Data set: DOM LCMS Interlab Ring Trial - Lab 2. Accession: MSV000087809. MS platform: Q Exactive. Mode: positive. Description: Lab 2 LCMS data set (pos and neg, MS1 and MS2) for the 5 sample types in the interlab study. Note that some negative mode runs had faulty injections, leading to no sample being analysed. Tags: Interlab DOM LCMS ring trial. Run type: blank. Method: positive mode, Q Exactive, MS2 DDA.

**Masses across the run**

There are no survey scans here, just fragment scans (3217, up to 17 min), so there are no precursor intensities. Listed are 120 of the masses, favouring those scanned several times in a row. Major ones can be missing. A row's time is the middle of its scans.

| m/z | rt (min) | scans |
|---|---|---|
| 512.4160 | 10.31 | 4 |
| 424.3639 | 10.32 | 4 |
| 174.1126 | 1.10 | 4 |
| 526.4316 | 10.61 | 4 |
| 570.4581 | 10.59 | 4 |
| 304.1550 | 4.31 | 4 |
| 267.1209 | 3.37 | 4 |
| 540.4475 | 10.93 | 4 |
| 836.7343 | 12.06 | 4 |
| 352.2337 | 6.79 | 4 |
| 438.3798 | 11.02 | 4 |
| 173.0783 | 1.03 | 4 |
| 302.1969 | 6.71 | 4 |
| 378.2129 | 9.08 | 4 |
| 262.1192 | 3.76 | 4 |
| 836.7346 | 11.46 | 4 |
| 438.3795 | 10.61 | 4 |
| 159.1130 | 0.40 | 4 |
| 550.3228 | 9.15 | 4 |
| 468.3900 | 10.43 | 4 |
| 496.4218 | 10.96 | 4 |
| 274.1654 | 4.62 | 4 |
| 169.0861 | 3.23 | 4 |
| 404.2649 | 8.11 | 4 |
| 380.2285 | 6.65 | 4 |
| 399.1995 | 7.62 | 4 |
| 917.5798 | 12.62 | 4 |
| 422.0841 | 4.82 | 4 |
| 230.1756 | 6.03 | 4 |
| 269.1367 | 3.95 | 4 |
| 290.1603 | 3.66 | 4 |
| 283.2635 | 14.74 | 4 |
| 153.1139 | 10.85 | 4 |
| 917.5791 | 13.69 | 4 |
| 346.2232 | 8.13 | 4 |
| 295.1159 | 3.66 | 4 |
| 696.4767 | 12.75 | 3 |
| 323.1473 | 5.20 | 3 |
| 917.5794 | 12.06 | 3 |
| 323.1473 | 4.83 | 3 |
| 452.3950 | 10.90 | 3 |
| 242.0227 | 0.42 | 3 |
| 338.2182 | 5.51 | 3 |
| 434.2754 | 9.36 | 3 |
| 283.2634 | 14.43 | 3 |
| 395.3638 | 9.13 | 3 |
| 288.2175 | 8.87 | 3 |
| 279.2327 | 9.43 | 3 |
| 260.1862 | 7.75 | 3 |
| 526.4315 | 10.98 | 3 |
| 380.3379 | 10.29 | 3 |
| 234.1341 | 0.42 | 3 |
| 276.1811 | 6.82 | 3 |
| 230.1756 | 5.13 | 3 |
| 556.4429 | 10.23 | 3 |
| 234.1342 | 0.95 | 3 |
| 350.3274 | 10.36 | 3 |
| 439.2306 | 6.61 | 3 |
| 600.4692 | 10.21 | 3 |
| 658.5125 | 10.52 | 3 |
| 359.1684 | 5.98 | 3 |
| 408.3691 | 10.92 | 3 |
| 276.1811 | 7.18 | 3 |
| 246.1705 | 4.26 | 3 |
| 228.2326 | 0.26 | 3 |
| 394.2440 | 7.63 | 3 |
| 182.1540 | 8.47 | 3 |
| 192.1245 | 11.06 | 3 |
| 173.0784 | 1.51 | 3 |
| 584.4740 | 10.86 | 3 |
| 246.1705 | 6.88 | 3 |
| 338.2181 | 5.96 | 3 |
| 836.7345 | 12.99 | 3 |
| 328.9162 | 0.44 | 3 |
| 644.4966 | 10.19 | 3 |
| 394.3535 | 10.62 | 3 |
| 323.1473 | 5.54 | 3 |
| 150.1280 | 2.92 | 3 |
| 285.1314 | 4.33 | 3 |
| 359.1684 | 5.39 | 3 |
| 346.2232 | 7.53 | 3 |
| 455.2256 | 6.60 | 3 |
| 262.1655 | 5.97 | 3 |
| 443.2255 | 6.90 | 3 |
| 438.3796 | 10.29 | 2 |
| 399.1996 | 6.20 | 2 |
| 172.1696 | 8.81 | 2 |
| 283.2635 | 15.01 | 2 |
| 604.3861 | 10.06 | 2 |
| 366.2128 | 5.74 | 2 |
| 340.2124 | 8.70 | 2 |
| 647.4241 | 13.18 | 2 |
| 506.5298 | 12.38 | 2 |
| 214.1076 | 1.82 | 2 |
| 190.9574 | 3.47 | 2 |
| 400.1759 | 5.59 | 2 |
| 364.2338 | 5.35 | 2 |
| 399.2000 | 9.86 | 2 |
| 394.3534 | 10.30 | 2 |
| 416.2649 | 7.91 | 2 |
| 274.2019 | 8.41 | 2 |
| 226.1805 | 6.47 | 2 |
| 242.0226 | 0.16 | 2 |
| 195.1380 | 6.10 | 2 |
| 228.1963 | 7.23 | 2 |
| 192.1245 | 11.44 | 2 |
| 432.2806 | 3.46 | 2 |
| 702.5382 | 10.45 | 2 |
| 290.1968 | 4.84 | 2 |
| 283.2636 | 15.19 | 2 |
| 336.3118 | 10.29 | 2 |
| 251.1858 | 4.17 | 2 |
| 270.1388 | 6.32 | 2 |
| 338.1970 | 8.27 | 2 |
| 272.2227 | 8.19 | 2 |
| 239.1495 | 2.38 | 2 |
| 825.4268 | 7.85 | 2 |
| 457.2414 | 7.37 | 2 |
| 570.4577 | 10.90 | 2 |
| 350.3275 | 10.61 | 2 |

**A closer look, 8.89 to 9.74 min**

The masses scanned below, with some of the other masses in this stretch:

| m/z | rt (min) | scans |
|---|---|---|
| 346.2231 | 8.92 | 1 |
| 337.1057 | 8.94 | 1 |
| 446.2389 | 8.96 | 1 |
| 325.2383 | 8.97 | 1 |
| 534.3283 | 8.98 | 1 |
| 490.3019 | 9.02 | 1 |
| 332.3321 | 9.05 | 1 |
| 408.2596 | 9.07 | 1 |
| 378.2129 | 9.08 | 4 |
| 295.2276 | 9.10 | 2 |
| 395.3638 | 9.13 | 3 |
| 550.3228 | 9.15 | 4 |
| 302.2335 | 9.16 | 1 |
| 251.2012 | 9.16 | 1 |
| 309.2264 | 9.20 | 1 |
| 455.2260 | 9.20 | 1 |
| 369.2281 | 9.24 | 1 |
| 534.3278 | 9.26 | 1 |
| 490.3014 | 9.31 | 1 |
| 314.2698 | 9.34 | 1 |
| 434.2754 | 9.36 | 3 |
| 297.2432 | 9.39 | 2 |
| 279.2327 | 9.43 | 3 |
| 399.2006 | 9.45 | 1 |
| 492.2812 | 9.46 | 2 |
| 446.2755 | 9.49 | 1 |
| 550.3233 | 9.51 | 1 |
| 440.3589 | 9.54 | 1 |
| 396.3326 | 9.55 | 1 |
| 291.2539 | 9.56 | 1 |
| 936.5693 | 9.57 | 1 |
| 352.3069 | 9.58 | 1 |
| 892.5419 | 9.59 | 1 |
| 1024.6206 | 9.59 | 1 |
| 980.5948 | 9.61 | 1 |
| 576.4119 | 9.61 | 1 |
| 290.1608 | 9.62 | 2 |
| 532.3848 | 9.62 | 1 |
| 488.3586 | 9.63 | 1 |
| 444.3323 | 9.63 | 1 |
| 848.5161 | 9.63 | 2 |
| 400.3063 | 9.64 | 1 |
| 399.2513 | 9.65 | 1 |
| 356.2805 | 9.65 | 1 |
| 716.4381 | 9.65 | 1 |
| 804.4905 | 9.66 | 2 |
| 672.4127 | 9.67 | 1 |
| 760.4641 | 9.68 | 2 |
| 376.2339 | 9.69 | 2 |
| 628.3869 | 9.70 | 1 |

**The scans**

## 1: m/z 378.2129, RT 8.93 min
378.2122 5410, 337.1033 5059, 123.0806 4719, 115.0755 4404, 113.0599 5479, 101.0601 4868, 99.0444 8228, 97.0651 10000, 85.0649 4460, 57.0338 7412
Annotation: The ion is C17H32NO8+. (p = 0.91).
Possible structures for C17H28O8 [M+NH4]+ (probability):
21% C(OCC(COCC1CO1)(COCC1CO1)COCC1CO1)C1CO1
79% not listed
Fragment ions:
57.0338 C3H5O+
85.0649 C5H9O+
97.0651 C6H9O+
99.0444 C5H7O2+
101.0601 C5H9O2+
113.0599 C6H9O2+
115.0755 C6H11O2+
378.2122 C17H32NO8+ (precursor)

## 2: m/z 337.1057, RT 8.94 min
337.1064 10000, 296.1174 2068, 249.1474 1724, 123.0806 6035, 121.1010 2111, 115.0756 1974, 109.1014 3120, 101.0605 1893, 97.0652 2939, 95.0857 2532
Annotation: Best ion formula, uncertain: C18H18NaO5+. This spectrum alone may not be enough to confirm it. (p = 0.57).
Fragment ions:
95.0857 C7H11+
97.0652 C6H9O+
101.0605 C5H9O2+
109.1014 C8H13+
115.0756 C6H11O2+
337.1064 C18H18NaO5+ (precursor)

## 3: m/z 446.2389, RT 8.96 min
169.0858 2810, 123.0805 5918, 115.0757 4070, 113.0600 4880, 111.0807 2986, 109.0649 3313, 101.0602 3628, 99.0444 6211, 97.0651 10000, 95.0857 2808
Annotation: C21H36NO9+; most likely C21H32O9 as [M+NH4]+. No structure assigned. (p = 0.89).
Fragment ions:
95.0857 C7H11+
97.0651 C6H9O+
99.0444 C5H7O2+
101.0602 C5H9O2+
109.0649 C7H9O+
111.0807 C7H11O+
113.0600 C6H9O2+
115.0757 C6H11O2+
169.0858 C9H13O3+

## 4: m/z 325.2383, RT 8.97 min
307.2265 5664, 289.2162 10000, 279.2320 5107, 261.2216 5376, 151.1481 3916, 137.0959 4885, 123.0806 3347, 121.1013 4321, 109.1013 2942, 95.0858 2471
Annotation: The ion is C19H33O4+. (p = 0.98).
Fragment ions:
95.0858 C7H11+
109.1013 C8H13+
151.1481 C11H19+
261.2216 C18H29O+ (CH2O2 + H2O lost)
279.2320 C18H31O2+ (CH2O2 lost)
289.2162 C19H29O2+ (2 H2O lost)
307.2265 C19H31O3+ (H2O lost)

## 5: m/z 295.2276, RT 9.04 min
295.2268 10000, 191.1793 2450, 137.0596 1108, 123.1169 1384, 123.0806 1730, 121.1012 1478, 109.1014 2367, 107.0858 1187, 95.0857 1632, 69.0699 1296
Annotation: The ion is C18H31O3+. (p = 1.00).
Fragment ions:
69.0699 C5H9+
95.0857 C7H11+
107.0858 C8H11+
109.1014 C8H13+
123.1169 C9H15+
137.0596 C8H9O2+
191.1793 C14H23+
295.2268 C18H31O3+ (precursor)

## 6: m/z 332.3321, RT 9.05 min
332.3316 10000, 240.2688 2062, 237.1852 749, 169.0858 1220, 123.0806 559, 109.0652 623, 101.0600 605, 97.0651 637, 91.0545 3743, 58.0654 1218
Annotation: The ion is C23H42N+. (p = 0.98).
Fragment ions:
58.0654 C3H8N+
91.0545 C7H7+
240.2688 C16H34N+ (C7H8 lost)
332.3316 C23H42N+ (precursor)

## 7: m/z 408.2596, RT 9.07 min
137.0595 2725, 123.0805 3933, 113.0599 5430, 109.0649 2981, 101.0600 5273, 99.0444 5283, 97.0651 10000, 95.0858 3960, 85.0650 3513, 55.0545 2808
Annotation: C19H38NO8+; most likely C19H34O8 as [M+NH4]+. No structure assigned. (p = 0.94).
Fragment ions:
55.0545 C4H7+
85.0650 C5H9O+
95.0858 C7H11+
97.0651 C6H9O+
99.0444 C5H7O2+
101.0600 C5H9O2+
109.0649 C7H9O+
113.0599 C6H9O2+
137.0595 C8H9O2+

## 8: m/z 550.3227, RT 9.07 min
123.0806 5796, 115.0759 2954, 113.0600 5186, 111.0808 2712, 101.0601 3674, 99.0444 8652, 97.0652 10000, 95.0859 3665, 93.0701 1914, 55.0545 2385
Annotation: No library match. Tentative formulas, best first: C26H48NO11+, score 0.85. The first would be C26H44O11 as [M+NH4]+. If C26H48NO11+: assigned product ions: 115.0759 C6H11O2+, 113.0600 C6H9O2+, 111.0808 C7H11O+, 101.0601 C5H9O2+, 99.0444 C5H7O2+, 97.0652 C6H9O+, 95.0859 C7H11+, 93.0701 C7H9+, 55.0545 C4H7+.

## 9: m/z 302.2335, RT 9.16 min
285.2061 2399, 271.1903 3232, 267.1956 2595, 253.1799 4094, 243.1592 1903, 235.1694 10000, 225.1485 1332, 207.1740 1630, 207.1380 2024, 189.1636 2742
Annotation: The ion is C16H32NO4+. (p = 1.00).
Fragment ions:
189.1636 C14H21+
207.1380 C13H19O2+
207.1740 C14H23O+
225.1485 C13H21O3+
235.1694 C15H23O2+
243.1592 C13H23O4+ (C3H9N lost)
253.1799 C15H25O3+
267.1956 C16H27O3+ (H2O + NH3 lost)
271.1903 C15H27O4+ (CH5N lost)
285.2061 C16H29O4+ (NH3 lost)

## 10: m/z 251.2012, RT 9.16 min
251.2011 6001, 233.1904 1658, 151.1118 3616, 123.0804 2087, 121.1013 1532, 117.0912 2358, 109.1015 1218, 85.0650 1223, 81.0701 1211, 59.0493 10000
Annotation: The ion is C16H27O2+. (p = 0.99).
Fragment ions:
59.0493 C3H7O+
81.0701 C6H9+
85.0650 C5H9O+
109.1015 C8H13+
117.0912 C6H13O2+
151.1118 C10H15O+
233.1904 C16H25O+ (H2O lost)
251.2011 C16H27O2+ (precursor)

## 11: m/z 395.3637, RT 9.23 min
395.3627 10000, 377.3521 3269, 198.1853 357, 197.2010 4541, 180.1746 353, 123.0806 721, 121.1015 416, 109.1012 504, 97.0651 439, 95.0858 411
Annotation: Best ion formula, uncertain: C24H47N2O2+. (p = 0.87).
Fragment ions:
95.0858 C7H11+
97.0651 C6H9O+
109.1012 C8H13+
180.1746 C12H22N+
197.2010 C12H25N2+
198.1853 C12H24NO+
377.3521 C24H45N2O+ (H2O lost)
395.3627 C24H47N2O2+ (precursor)

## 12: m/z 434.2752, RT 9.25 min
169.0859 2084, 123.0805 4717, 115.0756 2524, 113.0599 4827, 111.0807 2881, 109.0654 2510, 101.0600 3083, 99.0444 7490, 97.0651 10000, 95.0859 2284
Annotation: Best ion formula, uncertain: C21H40NO8+. (p = 0.89).
Fragment ions:
95.0859 C7H11+
97.0651 C6H9O+
99.0444 C5H7O2+
101.0600 C5H9O2+
109.0654 C7H9O+
111.0807 C7H11O+
113.0599 C6H9O2+
115.0756 C6H11O2+
169.0859 C9H13O3+

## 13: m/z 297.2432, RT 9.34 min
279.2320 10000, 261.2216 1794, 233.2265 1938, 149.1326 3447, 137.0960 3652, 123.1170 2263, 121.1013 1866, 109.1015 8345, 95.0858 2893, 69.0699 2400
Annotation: The ion is C18H33O3+. (p = 1.00).
Fragment ions:
69.0699 C5H9+
95.0858 C7H11+
109.1015 C8H13+
123.1170 C9H15+
149.1326 C11H17+
233.2265 C17H29+ (CH2O2 + H2O lost)
261.2216 C18H29O+ (2 H2O lost)
279.2320 C18H31O2+ (H2O lost)

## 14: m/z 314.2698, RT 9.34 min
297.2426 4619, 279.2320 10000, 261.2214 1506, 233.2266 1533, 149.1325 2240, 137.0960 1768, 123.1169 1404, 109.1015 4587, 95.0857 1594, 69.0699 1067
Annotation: The ion is C18H36NO3+. (p = 1.00).
Fragment ions:
69.0699 C5H9+
95.0857 C7H11+
109.1015 C8H13+
123.1169 C9H15+
149.1325 C11H17+
233.2266 C17H29+
261.2214 C18H29O+ (2 H2O + NH3 lost)
279.2320 C18H31O2+ (H2O + NH3 lost)
297.2426 C18H33O3+ (NH3 lost)

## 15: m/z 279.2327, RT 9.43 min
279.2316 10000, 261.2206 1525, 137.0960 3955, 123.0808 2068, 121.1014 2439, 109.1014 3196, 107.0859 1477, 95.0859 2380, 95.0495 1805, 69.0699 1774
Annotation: The ion is C18H31O2+. (p = 0.99).
Fragment ions:
69.0699 C5H9+
95.0495 C6H7O+
95.0859 C7H11+
107.0859 C8H11+
109.1014 C8H13+
261.2206 C18H29O+ (H2O lost)
279.2316 C18H31O2+ (precursor)

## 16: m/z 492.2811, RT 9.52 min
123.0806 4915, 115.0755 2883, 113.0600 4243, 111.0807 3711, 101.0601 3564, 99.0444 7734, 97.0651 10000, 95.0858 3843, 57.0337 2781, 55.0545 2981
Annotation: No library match. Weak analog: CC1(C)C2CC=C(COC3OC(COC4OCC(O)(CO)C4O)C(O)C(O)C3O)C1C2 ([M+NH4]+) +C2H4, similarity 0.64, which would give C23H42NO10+. Tentative formulas, best first: C23H42NO10+, score 0.88. The first would be C23H38O10 as [M+NH4]+. If C23H42NO10+: assigned product ions: 115.0755 C6H11O2+, 113.0600 C6H9O2+, 111.0807 C7H11O+, 101.0601 C5H9O2+, 99.0444 C5H7O2+, 97.0651 C6H9O+, 95.0858 C7H11+, 57.0337 C3H5O+, 55.0545 C4H7+.

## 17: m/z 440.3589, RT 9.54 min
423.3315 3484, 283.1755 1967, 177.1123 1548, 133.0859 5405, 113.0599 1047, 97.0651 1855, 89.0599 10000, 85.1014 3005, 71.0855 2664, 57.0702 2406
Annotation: [M+NH4]+ of C22H46O7; a weak lead is CCCCCCCCCCOCCOCCOCCOCCOCCOCCO or something close to it. (p = 0.61). Class: Organooxygen compounds.
Fragment ions:
57.0702 C4H9+
71.0855 C5H11+
85.1014 C6H13+
89.0599 C4H9O2+
97.0651 C6H9O+
113.0599 C6H9O2+
133.0859 C6H13O3+
177.1123 C8H17O4+
283.1755 C12H27O7+
423.3315 C22H47O7+ (NH3 lost)

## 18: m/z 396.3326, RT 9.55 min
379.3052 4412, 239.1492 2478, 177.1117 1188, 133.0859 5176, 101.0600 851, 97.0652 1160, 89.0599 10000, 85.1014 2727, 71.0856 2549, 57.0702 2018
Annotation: [M+NH4]+ of C20H42O6; a weak lead is 2-[2-[2-[2-(2-decoxyethoxy)ethoxy]ethoxy]ethoxy]ethanol, CCCCCCCCCCOCCOCCOCCOCCOCCO or something close to it. (p = 0.50).
Fragment ions:
57.0702 C4H9+
71.0856 C5H11+
85.1014 C6H13+
89.0599 C4H9O2+
97.0652 C6H9O+
101.0600 C5H9O2+
133.0859 C6H13O3+
177.1117 C8H17O4+
239.1492 C10H23O6+
379.3052 C20H43O6+ (NH3 lost)

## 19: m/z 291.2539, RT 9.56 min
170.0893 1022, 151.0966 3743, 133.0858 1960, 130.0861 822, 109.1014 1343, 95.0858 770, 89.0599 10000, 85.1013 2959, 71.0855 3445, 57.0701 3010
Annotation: [M+H]+ of C16H34O4; a weak lead is 2-[2-(2-decoxyethoxy)ethoxy]ethanol, CCCCCCCCCCOCCOCCOCCO or something close to it. (p = 0.52).
Fragment ions:
57.0701 C4H9+
71.0855 C5H11+
85.1013 C6H13+
95.0858 C7H11+
109.1014 C8H13+
151.0966 C6H15O4+

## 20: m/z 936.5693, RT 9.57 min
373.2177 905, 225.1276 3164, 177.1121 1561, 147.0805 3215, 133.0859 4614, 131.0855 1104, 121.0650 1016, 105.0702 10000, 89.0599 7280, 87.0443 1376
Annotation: Best ion formula, uncertain: C50H82NO15+. (p = 0.53).
Fragment ions:
87.0443 C4H7O2+
89.0599 C4H9O2+
105.0702 C8H9+
121.0650 C8H9O+
131.0855 C10H11+
133.0859 C6H13O3+
147.0805 C10H11O+
177.1121 C8H17O4+
225.1276 C16H17O+
373.2177 C26H29O2+

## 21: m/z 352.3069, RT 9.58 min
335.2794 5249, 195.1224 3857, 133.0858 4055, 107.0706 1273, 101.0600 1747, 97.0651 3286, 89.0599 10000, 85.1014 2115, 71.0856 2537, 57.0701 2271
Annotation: C18H42NO5+; most likely C18H38O5 as [M+NH4]+. No structure assigned. (p = 0.75).
Possible structures for C18H38O5 [M+NH4]+ (probability):
48% 2-[2-[2-(2-decoxyethoxy)ethoxy]ethoxy]ethanol, CCCCCCCCCCOCCOCCOCCOCCO
52% not listed
Fragment ions:
57.0701 C4H9+
71.0856 C5H11+
85.1014 C6H13+
97.0651 C6H9O+
101.0600 C5H9O2+
107.0706 C4H11O3+
195.1224 C8H19O5+
335.2794 C18H39O5+ (NH3 lost)

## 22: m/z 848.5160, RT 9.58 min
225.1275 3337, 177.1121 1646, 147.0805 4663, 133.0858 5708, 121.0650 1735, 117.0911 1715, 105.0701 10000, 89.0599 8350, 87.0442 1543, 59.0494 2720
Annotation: Best ion formula, uncertain: C46H74NO13+. (p = 0.84).
Possible structures for C46H70O13 [M+NH4]+ (probability):
11% CC(OCCOCCOCCOCCOCCOCCOCCOCCOCCOCCOCCOCCOc1ccc(C(C)c2ccccc2)cc1)c1ccccc1 (in silico)
89% not listed
Fragment ions:
59.0494 C3H7O+
87.0442 C4H7O2+
105.0701 C8H9+
117.0911 C6H13O2+
121.0650 C8H9O+
147.0805 C10H11O+
225.1275 C16H17O+

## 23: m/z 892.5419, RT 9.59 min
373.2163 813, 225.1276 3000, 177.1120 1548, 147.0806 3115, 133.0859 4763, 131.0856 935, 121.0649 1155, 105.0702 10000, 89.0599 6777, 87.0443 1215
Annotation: C48H78NO14+; most likely C48H74O14 as [M+NH4]+. No structure assigned. (p = 0.93).
Fragment ions:
87.0443 C4H7O2+
105.0702 C8H9+
121.0649 C8H9O+
131.0856 C10H11+
147.0806 C10H11O+
225.1276 C16H17O+
373.2163 C26H29O2+

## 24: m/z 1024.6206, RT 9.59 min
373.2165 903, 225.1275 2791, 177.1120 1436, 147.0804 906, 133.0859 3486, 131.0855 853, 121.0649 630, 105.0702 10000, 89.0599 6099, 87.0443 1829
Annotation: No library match. Formula: undetermined. By mass alone: 133.0859 C6H13O3+, 131.0855 C10H11+, 121.0649 C8H9O+, 105.0702 C8H9+, 89.0599 C4H9O2+, 87.0443 C4H7O2+.

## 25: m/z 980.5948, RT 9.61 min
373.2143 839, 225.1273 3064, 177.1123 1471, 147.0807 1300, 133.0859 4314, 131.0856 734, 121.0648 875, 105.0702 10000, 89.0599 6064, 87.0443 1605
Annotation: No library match. Formula: undetermined. By mass alone: 133.0859 C6H13O3+, 131.0856 C10H11+, 121.0648 C8H9O+, 105.0702 C8H9+, 89.0599 C4H9O2+, 87.0443 C4H7O2+.

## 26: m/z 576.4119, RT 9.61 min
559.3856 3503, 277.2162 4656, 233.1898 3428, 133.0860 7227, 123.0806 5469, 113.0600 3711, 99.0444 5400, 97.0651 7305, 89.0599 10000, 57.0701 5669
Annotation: [M+NH4]+ of C30H54O9; a weak lead is Anapoe-X-114, CC(C)(C)CC(C)(C)c1ccc(OCCOCCOCCOCCOCCOCCOCCOCCO)cc1 or something close to it. (p = 0.51).
Possible structures for C30H54O9 [M+NH4]+ (probability):
35% Anapoe-X-114, CC(C)(C)CC(C)(C)c1ccc(OCCOCCOCCOCCOCCOCCOCCOCCO)cc1
5% CCCCCCCCc1ccc(OCCOCCOCCOCCOCCOCCOCCOCCO)cc1
60% not listed
Fragment ions:
57.0701 C4H9+
89.0599 C4H9O2+
97.0651 C6H9O+
99.0444 C5H7O2+
113.0600 C6H9O2+
133.0860 C6H13O3+
233.1898 C16H25O+
277.2162 C18H29O2+
559.3856 C30H55O9+ (NH3 lost)

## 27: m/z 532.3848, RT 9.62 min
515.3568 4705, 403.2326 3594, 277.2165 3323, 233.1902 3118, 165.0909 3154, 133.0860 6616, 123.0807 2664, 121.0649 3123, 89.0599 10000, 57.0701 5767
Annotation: Best ion formula, uncertain: C28H54NO8+. (p = 0.83).
Fragment ions:
57.0701 C4H9+
121.0649 C8H9O+
165.0909 C10H13O2+
233.1902 C16H25O+
277.2165 C18H29O2+
403.2326 C20H35O8+
515.3568 C28H51O8+ (NH3 lost)

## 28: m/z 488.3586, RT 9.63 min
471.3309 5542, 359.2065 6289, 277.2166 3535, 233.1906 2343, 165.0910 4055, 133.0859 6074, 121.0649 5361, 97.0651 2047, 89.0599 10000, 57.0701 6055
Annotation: The ion is C26H50NO7+. (p = 0.99).
Fragment ions:
57.0701 C4H9+
97.0651 C6H9O+
121.0649 C8H9O+
165.0910 C10H13O2+
233.1906 C16H25O+
359.2065 C18H31O7+
471.3309 C26H47O7+ (NH3 lost)

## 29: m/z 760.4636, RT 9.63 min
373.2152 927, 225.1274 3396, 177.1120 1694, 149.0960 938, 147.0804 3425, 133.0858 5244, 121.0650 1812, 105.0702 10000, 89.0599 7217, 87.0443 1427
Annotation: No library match. Formula: undetermined. By mass alone: 149.0960 C10H13O+, 133.0858 C6H13O3+, 121.0650 C8H9O+, 105.0702 C8H9+, 89.0599 C4H9O2+, 87.0443 C4H7O2+.

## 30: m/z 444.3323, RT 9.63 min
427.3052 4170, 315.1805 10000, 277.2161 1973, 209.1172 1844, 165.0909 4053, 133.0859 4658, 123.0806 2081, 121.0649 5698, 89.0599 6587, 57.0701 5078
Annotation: [M+NH4]+ of C24H42O6, probably CC(C)(C)CC(C)(C)c1ccc(OCCOCCOCCOCCOCCO)cc1. (p = 0.75).
Possible structures for C24H42O6 [M+NH4]+ (probability):
75% CC(C)(C)CC(C)(C)c1ccc(OCCOCCOCCOCCOCCO)cc1
25% not listed
Fragment ions:
57.0701 C4H9+ from *C(C)(C)C
121.0649 C8H9O+
165.0909 C10H13O2+
209.1172 C12H17O3+
315.1805 C16H27O6+ from *c1ccc(OCCOCCOCCOCCOCCO)cc1
427.3052 C24H43O6+ (NH3 lost)

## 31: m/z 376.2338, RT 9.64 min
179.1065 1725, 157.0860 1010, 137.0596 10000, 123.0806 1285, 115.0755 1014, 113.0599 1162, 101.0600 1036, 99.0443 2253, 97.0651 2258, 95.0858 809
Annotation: C18H34NO7+; most likely C18H30O7 as [M+NH4]+. No structure assigned. This scan alone may not settle the call. (p = 0.74).
Possible structures for C18H30O7 [M+NH4]+ (probability):
32% 9-[(8-carboxyoctanoyl)oxy]-9-oxononanoic acid, O=C(O)CCCCCCCC(=O)OC(=O)CCCCCCCC(=O)O
4% CC(C)(CCCC(=O)O)CC(=O)OC(=O)CC(C)(C)CCCC(=O)O
3% O=C(O)CCCCCCCCC(=O)OC(=O)CCCCCCC(=O)O (in silico)
3% CC(C)CC(CCC(=O)O)C(=O)OC(=O)C(CCC(=O)O)CC(C)C
58% not listed
Fragment ions:
95.0858 C7H11+
97.0651 C6H9O+
99.0443 C5H7O2+
101.0600 C5H9O2+
113.0599 C6H9O2+
115.0755 C6H11O2+
137.0596 C8H9O2+
157.0860 C8H13O3+
179.1065 C11H15O2+

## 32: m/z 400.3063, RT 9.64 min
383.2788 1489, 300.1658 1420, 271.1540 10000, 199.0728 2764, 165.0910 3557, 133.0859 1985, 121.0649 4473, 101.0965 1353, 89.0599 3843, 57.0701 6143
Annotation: [M+NH4]+ of C22H38O5; a weak lead is Triton X-45(n=4), CC(C)(C)CC(C)(C)c1ccc(OCCOCCOCCOCCO)cc1 or something close to it. (p = 0.50).
Possible structures for C22H38O5 [M+NH4]+ (probability):
34% Triton X-45(n=4), CC(C)(C)CC(C)(C)c1ccc(OCCOCCOCCOCCO)cc1
66% not listed
Fragment ions:
57.0701 C4H9+
101.0965 C6H13O+
121.0649 C8H9O+
165.0910 C10H13O2+
271.1540 C14H23O5+
383.2788 C22H39O5+ (NH3 lost)

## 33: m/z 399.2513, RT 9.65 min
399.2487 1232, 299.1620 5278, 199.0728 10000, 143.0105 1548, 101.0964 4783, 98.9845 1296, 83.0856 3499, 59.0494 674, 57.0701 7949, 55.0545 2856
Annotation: C18H39O7P, seen as [M+H]+; assigned to Tri(butoxyethyl)phosphate, CCCCOCCOP(=O)(OCCOCCCC)OCCOCCCC. (p = 0.97).
Possible structures for C18H39O7P [M+H]+ (probability):
97% Tri(butoxyethyl)phosphate, CCCCOCCOP(=O)(OCCOCCCC)OCCOCCCC
3% not listed
Fragment ions:
55.0545 C4H7+
57.0701 C4H9+ from *CCCC
59.0494 C3H7O+
83.0856 C6H11+
98.9845 H4O4P+
101.0964 C6H13O+ from *CCOCCCC
143.0105 C2H8O5P+
199.0728 C6H16O5P+
299.1620 C12H28O6P+ from *OP(=O)(OCCOCCCC)OCCOCCCC
399.2487 C18H40O7P+ (precursor)

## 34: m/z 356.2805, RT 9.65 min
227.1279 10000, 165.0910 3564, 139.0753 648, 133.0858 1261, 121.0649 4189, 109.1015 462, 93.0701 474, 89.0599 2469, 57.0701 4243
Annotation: [M+NH4]+ of C20H34O4, probably CC(C)(C)CC(C)(C)c1ccc(OCCOCCOCCO)cc1. (p = 0.72). Class: Benzene and substituted derivatives.
Possible structures for C20H34O4 [M+NH4]+ (probability):
72% CC(C)(C)CC(C)(C)c1ccc(OCCOCCOCCO)cc1
28% not listed
Fragment ions:
57.0701 C4H9+ from *C(C)(C)C
93.0701 C7H9+
109.1015 C8H13+
121.0649 C8H9O+
139.0753 C8H11O2+
165.0910 C10H13O2+
227.1279 C12H19O4+ from *c1ccc(OCCOCCOCCO)cc1

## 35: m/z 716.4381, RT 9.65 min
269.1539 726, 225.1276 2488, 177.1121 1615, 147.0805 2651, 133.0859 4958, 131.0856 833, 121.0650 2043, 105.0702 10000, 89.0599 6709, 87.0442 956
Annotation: Best ion formula, uncertain: C40H62NO10+. (p = 0.57).
Fragment ions:
87.0442 C4H7O2+
105.0702 C8H9+
121.0650 C8H9O+
131.0856 C10H11+
147.0805 C10H11O+
225.1276 C16H17O+
269.1539 C18H21O2+

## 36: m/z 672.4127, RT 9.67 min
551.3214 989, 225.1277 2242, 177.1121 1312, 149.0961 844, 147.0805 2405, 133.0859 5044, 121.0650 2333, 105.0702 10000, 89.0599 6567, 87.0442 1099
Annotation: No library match. Tentative formulas, best first: C38H58NO9+, score 0.46. By mass alone: 149.0961 C10H13O+, 133.0859 C6H13O3+, 121.0650 C8H9O+, 105.0702 C8H9+, 89.0599 C4H9O2+, 87.0442 C4H7O2+.

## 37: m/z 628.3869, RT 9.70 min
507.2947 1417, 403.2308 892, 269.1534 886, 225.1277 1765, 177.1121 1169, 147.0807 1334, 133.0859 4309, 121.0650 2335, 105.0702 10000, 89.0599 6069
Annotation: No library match. Tentative formulas, best first: C36H54NO8+, score 0.48. By mass alone: 133.0859 C6H13O3+, 121.0650 C8H9O+, 105.0702 C8H9+, 89.0599 C4H9O2+.

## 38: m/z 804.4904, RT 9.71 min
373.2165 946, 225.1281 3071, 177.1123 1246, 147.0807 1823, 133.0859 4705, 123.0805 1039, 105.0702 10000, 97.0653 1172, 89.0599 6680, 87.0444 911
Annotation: Best ion formula, uncertain: C44H70NO12+. (p = 0.76).
Fragment ions:
87.0444 C4H7O2+
97.0653 C6H9O+
105.0702 C8H9+
147.0807 C10H11O+
225.1281 C16H17O+
373.2165 C26H29O2+

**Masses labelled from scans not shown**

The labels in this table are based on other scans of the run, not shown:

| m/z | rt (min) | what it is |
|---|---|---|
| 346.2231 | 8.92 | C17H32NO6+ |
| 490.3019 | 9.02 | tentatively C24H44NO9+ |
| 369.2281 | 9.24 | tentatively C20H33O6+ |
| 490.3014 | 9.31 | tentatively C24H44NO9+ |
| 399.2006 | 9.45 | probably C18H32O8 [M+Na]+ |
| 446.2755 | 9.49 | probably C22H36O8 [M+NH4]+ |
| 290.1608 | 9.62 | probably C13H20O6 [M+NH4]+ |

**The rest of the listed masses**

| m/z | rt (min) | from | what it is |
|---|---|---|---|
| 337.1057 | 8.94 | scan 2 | tentatively C18H18NaO5+ |
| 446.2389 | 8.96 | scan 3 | probably C21H32O9 [M+NH4]+ |
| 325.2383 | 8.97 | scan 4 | C19H33O4+ |
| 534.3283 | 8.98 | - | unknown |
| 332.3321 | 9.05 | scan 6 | C23H42N+ |
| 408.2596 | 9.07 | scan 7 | probably C19H34O8 [M+NH4]+ |
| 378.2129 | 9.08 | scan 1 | C17H32NO8+ |
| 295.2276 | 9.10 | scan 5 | C18H31O3+ |
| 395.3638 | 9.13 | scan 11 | tentatively C24H47N2O2+ |
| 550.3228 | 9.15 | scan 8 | unknown |
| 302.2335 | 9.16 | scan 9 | C16H32NO4+ |
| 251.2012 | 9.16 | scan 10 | C16H27O2+ |
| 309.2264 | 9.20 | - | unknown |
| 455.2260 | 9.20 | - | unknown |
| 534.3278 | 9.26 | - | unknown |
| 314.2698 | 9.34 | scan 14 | C18H36NO3+ |
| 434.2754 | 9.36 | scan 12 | tentatively C21H40NO8+ |
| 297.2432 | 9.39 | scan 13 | C18H33O3+ |
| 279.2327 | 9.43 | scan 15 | C18H31O2+ |
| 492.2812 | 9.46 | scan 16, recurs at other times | unknown (perhaps background, or a peak's tail) |
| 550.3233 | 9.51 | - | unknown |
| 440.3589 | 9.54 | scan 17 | tentatively CCCCCCCCCCOCCOCCOCCOCCOCCOCCO or an isomer, C22H46O7 [M+NH4]+, usually a lab contaminant |
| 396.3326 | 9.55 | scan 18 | tentatively 2-[2-[2-[2-(2-decoxyethoxy)ethoxy]ethoxy]ethoxy]ethanol or an isomer, C20H42O6 [M+NH4]+, usually a lab contaminant |
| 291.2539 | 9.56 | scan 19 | tentatively 2-[2-(2-decoxyethoxy)ethoxy]ethanol or an isomer, C16H34O4 [M+H]+, usually a lab contaminant |
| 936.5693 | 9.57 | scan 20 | tentatively C50H82NO15+, in a PEG-type series, so probably a contaminant |
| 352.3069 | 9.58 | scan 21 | probably C18H38O5 [M+NH4]+ |
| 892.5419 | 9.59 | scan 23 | probably C48H74O14 [M+NH4]+, in a PEG-type series, so probably a contaminant |
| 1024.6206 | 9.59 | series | likely an ethoxylated polymer, in a series 44.026 Da apart in neutral mass |
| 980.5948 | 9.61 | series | likely an ethoxylated polymer, in a series 44.026 Da apart in neutral mass |
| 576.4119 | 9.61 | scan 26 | tentatively Anapoe-X-114 or an isomer, C30H54O9 [M+NH4]+, usually a lab contaminant |
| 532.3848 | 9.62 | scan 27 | tentatively C28H54NO8+, in a PEG-type series, so probably a contaminant |
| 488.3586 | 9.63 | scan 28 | C26H50NO7+, in a PEG-type series, so probably a contaminant |
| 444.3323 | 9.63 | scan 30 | likely CC(C)(C)CC(C)(C)c1ccc(OCCOCCOCCOCCOCCO)cc1, C24H42O6 [M+NH4]+, usually a lab contaminant |
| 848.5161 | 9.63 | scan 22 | tentatively C46H74NO13+, in a PEG-type series, so probably a contaminant |
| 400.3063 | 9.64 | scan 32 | tentatively Triton X-45(n=4) or an isomer, C22H38O5 [M+NH4]+, usually a lab contaminant |
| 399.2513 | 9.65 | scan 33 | Tri(butoxyethyl)phosphate, C18H39O7P [M+H]+, usually a lab contaminant |
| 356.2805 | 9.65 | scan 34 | likely CC(C)(C)CC(C)(C)c1ccc(OCCOCCOCCO)cc1, C20H34O4 [M+NH4]+, usually a lab contaminant |
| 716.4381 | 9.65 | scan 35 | tentatively C40H62NO10+, in a PEG-type series, so probably a contaminant |
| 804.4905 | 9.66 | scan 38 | tentatively C44H70NO12+, in a PEG-type series, so probably a contaminant |
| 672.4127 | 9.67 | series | likely an ethoxylated polymer, in a series 44.026 Da apart in neutral mass |
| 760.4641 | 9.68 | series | likely an ethoxylated polymer, in a series 44.026 Da apart in neutral mass |
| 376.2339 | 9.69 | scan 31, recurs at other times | probably C18H30O7 [M+NH4]+ (perhaps background, or a peak's tail) |
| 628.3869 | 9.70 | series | likely an ethoxylated polymer, in a series 44.026 Da apart in neutral mass |